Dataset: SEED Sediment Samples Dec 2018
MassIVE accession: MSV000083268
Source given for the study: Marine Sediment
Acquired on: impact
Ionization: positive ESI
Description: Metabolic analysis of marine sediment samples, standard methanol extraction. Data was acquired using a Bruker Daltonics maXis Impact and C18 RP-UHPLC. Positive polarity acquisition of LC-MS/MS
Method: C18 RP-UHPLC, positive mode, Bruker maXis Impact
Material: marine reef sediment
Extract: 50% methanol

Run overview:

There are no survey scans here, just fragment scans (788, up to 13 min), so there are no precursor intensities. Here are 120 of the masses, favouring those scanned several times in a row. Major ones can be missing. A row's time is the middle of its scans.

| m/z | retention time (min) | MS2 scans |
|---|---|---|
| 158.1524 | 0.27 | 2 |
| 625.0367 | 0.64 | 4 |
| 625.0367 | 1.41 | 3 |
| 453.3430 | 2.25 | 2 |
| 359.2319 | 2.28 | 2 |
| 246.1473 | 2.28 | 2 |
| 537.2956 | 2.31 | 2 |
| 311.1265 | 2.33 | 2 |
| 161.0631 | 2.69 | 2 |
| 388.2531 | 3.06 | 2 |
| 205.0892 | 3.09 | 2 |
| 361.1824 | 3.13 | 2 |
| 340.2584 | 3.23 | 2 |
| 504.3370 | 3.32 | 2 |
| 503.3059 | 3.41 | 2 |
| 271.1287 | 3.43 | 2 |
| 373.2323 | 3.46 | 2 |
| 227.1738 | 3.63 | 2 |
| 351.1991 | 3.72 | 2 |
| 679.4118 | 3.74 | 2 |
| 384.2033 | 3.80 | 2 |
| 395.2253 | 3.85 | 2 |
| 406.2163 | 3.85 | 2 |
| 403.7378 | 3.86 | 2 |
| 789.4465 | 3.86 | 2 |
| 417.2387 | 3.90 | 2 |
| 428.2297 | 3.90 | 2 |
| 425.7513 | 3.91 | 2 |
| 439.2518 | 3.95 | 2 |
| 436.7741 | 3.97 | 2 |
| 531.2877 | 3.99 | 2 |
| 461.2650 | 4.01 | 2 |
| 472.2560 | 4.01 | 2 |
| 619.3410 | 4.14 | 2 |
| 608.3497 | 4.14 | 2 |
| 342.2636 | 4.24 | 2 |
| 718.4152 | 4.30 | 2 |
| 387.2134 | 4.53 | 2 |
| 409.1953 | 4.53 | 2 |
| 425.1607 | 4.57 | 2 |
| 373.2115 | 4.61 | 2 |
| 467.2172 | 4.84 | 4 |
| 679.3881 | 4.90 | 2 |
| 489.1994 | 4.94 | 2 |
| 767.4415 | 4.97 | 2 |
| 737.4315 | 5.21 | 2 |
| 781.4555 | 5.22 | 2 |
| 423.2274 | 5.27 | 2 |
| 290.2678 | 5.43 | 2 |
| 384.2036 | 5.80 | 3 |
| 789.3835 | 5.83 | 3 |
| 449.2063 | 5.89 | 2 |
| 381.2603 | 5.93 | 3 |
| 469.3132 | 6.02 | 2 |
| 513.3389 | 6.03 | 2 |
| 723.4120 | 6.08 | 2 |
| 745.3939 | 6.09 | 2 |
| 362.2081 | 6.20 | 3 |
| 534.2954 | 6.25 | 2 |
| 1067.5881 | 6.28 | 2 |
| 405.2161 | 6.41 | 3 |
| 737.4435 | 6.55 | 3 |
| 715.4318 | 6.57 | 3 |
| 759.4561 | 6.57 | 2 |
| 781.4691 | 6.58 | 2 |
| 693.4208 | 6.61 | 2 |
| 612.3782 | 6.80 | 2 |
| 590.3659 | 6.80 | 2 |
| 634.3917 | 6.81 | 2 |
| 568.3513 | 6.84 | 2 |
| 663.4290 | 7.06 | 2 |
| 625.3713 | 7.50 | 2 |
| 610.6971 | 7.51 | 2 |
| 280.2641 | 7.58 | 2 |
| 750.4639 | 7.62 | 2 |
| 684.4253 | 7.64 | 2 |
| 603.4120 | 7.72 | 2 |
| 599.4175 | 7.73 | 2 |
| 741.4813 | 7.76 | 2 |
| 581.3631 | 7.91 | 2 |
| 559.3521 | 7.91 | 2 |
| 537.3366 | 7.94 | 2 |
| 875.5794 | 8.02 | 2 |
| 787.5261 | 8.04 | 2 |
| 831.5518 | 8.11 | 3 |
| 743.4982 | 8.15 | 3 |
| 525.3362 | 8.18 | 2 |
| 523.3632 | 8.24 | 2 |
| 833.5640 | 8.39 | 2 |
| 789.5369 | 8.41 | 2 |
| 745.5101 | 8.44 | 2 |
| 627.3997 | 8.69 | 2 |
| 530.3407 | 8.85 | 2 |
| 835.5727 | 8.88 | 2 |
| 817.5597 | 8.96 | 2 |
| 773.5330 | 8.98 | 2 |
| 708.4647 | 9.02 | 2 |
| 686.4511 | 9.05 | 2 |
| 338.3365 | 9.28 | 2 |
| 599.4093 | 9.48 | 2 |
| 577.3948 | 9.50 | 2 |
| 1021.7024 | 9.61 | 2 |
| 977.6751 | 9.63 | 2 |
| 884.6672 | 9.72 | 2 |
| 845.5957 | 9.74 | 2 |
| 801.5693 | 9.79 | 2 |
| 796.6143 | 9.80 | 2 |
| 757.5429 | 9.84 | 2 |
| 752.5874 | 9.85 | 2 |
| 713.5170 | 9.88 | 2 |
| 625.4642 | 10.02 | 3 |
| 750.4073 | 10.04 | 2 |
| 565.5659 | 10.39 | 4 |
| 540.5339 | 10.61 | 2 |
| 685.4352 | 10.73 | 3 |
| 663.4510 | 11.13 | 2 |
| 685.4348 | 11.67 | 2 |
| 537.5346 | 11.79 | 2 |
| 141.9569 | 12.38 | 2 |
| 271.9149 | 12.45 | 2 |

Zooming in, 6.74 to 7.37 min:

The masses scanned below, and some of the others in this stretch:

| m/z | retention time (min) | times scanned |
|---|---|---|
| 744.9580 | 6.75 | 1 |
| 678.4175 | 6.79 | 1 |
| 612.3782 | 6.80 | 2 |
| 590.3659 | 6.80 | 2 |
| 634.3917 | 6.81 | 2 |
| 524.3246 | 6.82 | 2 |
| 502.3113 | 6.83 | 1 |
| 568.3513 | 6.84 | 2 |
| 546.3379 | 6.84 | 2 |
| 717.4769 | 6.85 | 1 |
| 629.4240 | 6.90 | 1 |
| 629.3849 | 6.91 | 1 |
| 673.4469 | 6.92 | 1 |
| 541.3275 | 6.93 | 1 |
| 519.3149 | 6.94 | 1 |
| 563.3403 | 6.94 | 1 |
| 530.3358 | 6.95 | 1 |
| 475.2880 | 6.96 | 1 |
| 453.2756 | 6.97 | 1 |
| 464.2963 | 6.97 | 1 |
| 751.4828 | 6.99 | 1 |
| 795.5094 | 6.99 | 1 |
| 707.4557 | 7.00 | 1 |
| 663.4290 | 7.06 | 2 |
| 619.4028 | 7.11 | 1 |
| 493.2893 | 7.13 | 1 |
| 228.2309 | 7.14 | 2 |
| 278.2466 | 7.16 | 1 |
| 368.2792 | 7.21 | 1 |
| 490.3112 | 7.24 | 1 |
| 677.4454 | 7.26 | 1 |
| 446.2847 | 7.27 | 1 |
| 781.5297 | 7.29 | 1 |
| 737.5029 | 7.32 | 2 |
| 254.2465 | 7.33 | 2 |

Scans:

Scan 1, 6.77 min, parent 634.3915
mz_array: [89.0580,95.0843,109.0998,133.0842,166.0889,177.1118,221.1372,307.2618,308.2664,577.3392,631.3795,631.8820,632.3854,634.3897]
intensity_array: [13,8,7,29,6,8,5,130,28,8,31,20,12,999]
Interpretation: Small ions: 109.0998 C8H13+, 95.0843 C7H11+. No confident formula. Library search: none.

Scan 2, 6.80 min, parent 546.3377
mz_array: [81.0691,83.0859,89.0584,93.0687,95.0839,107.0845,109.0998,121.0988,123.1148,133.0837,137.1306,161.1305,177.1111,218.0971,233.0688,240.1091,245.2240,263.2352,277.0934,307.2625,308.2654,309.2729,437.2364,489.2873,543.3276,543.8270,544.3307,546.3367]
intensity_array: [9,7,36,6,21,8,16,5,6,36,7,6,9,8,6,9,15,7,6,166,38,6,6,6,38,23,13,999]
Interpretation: Small ions: 109.0998 C8H13+, 89.0584 C4H9O2+, 81.0691 C6H9+. No confident formula. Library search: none.

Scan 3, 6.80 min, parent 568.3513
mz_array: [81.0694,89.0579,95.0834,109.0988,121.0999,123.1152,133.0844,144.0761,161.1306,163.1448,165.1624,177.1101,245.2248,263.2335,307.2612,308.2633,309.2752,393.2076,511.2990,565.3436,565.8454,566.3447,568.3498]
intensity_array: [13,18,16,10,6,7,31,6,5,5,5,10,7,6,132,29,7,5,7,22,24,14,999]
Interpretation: Small ions: 133.0844 C6H13O3+, 123.1152 C9H15+, 81.0694 C6H9+. No confident formula. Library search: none.

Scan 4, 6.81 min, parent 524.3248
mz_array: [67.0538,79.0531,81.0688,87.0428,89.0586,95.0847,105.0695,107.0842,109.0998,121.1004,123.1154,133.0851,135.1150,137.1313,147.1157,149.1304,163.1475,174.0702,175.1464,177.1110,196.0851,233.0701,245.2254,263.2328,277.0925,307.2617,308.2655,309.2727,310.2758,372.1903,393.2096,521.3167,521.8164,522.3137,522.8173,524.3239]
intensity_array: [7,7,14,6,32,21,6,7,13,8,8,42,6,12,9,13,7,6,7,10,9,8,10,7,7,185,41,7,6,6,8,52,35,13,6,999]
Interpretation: Small ions: 147.1157 C11H15+, 137.1313 C10H17+, 133.0851 C6H13O3+, 109.0998 C8H13+, 95.0847 C7H11+, 89.0586 C4H9O2+, 81.0688 C6H9+. No confident formula. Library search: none.

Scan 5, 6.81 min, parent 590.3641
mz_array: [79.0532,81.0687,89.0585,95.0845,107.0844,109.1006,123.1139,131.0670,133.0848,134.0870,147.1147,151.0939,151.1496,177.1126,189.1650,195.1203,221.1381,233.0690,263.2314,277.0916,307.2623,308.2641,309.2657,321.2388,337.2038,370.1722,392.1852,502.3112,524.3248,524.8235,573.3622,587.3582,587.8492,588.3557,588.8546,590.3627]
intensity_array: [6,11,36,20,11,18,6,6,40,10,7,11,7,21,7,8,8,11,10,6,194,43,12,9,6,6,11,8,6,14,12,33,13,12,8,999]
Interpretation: Small ions: 133.0848 C6H13O3+, 109.1006 C8H13+, 107.0844 C8H11+, 95.0845 C7H11+, 89.0585 C4H9O2+, 81.0687 C6H9+. No confident formula. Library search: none.

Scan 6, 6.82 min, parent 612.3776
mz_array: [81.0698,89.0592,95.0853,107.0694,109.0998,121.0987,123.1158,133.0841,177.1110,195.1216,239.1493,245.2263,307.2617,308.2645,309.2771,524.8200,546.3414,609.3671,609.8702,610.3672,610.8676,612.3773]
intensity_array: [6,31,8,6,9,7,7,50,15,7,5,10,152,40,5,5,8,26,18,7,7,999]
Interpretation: Small ions: 109.0998 C8H13+, 95.0853 C7H11+, 89.0592 C4H9O2+. No confident formula. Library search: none.

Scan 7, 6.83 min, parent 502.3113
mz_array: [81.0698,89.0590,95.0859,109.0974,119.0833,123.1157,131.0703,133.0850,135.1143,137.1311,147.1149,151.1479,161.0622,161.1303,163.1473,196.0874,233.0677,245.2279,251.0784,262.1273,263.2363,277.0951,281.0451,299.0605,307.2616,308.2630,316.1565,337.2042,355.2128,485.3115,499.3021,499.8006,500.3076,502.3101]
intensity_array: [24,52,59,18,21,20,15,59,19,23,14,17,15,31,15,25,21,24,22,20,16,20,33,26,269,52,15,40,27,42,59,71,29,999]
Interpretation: Small ions: 161.1303 C12H17+, 147.1149 C11H15+, 137.1311 C10H17+, 133.0850 C6H13O3+, 123.1157 C9H15+, 89.0590 C4H9O2+. No confident formula. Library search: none.

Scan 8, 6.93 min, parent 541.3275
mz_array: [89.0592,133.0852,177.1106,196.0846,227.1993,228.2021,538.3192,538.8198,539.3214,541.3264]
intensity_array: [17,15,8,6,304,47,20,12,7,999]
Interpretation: Small ions: 89.0592 C4H9O2+. Candidate ion formulas, none certain: C29H50O7P+, score 0.12. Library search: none.

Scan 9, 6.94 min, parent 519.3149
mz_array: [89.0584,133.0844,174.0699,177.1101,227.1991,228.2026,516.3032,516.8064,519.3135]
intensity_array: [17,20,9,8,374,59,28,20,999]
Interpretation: Small ions: 133.0844 C6H13O3+. Candidate ion formulas, none certain: C30H47O5S+, score 0.15. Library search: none.

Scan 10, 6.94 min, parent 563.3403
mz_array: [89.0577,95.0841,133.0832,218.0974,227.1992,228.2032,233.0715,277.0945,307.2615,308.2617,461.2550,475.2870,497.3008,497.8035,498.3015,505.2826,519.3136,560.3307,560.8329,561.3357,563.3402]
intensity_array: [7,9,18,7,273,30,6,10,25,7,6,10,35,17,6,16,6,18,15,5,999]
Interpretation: No confident formula. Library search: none.

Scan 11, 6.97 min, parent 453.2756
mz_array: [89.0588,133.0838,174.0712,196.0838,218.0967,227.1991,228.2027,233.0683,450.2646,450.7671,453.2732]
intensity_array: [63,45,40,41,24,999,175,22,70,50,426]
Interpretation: Tentatively Repaglinide, CCOc1cc(CC(=O)NC(CC(C)C)c2ccccc2N2CCCCC2)ccc1C(=O)O (C27H36N2O4, [M+H]+). This scan alone may not settle the call. Estimated probability 0.56.
Peak formulas, by exact mass: 227.1991 = C14H27O2+
Chance of each structure for C27H36N2O4 [M+H]+: Repaglinide, CCOc1cc(CC(=O)NC(CC(C)C)c2ccccc2N2CCCCC2)ccc1C(=O)O: 0.56; none of these: 0.44

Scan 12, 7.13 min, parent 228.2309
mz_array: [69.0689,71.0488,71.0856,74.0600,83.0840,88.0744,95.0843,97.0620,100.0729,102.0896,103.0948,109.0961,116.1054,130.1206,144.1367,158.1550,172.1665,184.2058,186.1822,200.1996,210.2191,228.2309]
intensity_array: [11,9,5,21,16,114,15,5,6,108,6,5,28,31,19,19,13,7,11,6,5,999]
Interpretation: Neutral losses: C4H8 to 172.1665. Small ions: 144.1367 C8H18NO+, 88.0744 C4H10NO+, 71.0488 C4H7O+, 69.0689 C5H9+. No confident formula. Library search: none.

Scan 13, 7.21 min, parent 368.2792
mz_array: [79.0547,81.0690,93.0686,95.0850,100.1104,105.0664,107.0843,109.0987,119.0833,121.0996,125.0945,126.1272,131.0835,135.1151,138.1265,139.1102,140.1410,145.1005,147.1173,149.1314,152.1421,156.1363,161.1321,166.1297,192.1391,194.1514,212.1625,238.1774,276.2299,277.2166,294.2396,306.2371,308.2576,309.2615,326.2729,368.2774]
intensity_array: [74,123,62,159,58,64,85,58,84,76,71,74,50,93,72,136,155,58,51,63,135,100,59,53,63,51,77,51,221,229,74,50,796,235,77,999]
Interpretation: Ion formula C21H38NO4+; adduct and structure open.

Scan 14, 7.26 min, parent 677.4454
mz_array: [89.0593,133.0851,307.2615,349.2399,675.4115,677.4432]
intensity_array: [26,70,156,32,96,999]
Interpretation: Small ions: 133.0851 C6H13O3+, 89.0593 C4H9O2+. No confident formula. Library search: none.

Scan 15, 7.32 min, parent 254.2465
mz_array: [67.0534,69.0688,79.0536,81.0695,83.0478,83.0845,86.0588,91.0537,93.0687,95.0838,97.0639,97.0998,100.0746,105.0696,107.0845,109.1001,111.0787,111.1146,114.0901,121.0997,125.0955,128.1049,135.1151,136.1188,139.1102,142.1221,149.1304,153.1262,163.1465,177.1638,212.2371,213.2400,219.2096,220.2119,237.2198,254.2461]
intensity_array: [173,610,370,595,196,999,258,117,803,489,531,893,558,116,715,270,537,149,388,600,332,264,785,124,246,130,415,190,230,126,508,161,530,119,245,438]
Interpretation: Likely formula C16H31NO ([M+H]+, ion C16H32NO+). Estimated probability 0.73.
Peak formulas, by exact mass: 67.0534 = C5H7+ (loss of C11H25NO); 69.0688 = C5H9+ (loss of C11H23NO); 79.0536 = C6H7+; 81.0695 = C6H9+ (loss of C10H23NO); 83.0478 = C5H7O+ (loss of C11H25N); 83.0845 = C6H11+ (loss of C10H21NO); 86.0588 = C4H8NO+ (loss of C12H24); 91.0537 = C7H7+; 93.0687 = C7H9+; 95.0838 = C7H11+ (loss of C9H21NO); 97.0639 = C6H9O+ (loss of C10H23N); 97.0998 = C7H13+ (loss of C9H19NO); 100.0746 = C5H10NO+ (loss of C11H22); 105.0696 = C8H9+; 107.0845 = C8H11+; 109.1001 = C8H13+ (loss of C8H19NO); 111.0787 = C7H11O+ (loss of C9H21N); 114.0901 = C6H12NO+ (loss of C10H20); 121.0997 = C9H13+; 125.0955 = C8H13O+ (loss of C8H19N); 128.1049 = C7H14NO+ (loss of C9H18); 135.1151 = C10H15+; 139.1102 = C9H15O+ (loss of C7H17N); 142.1221 = C8H16NO+ (loss of C8H16); 153.1262 = C10H17O+ (loss of C6H15N); 219.2096 = C16H27+ (loss of H2O + NH3); 237.2198 = C16H29O+ (loss of NH3); 254.2461 = precursor

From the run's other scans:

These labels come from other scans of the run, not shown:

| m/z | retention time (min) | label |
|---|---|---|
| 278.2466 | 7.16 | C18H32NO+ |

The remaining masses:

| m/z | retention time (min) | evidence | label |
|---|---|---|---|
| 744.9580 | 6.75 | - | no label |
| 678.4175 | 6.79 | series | likely an ethoxylated polymer, in a series with steps of C2H4O |
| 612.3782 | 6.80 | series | likely an ethoxylated polymer, in a series with steps of C2H4O |
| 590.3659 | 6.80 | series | likely an ethoxylated polymer, in a series with steps of C2H4O |
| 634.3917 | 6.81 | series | likely an ethoxylated polymer, in a series with steps of C2H4O |
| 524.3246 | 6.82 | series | likely an ethoxylated polymer, in a series with steps of C2H4O |
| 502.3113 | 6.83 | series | likely an ethoxylated polymer, in a series with steps of C2H4O |
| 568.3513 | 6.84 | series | likely an ethoxylated polymer, in a series with steps of C2H4O |
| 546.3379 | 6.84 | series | likely an ethoxylated polymer, in a series with steps of C2H4O |
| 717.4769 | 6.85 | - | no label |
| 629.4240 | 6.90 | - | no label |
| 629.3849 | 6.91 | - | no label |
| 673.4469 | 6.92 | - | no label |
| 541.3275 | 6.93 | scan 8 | no label |
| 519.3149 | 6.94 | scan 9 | no label |
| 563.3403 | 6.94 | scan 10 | no label |
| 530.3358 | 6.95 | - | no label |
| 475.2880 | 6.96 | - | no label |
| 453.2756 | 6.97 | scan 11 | tentatively Repaglinide, C27H36N2O4 [M+H]+ |
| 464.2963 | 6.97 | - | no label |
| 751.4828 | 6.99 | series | likely an ethoxylated polymer, in a series with steps of C2H4O |
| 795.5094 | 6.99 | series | likely an ethoxylated polymer, in a series with steps of C2H4O |
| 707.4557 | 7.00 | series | likely an ethoxylated polymer, in a series with steps of C2H4O |
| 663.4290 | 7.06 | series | likely an ethoxylated polymer, in a series with steps of C2H4O |
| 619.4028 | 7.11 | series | likely an ethoxylated polymer, in a series with steps of C2H4O |
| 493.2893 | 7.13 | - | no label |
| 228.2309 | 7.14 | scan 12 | no label |
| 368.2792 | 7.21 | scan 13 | probably C21H38NO4+ |
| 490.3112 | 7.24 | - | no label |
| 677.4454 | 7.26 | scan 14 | no label |
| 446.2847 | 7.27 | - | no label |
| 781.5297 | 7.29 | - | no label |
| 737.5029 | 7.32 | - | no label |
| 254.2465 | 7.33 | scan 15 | probably C16H31NO [M+H]+ |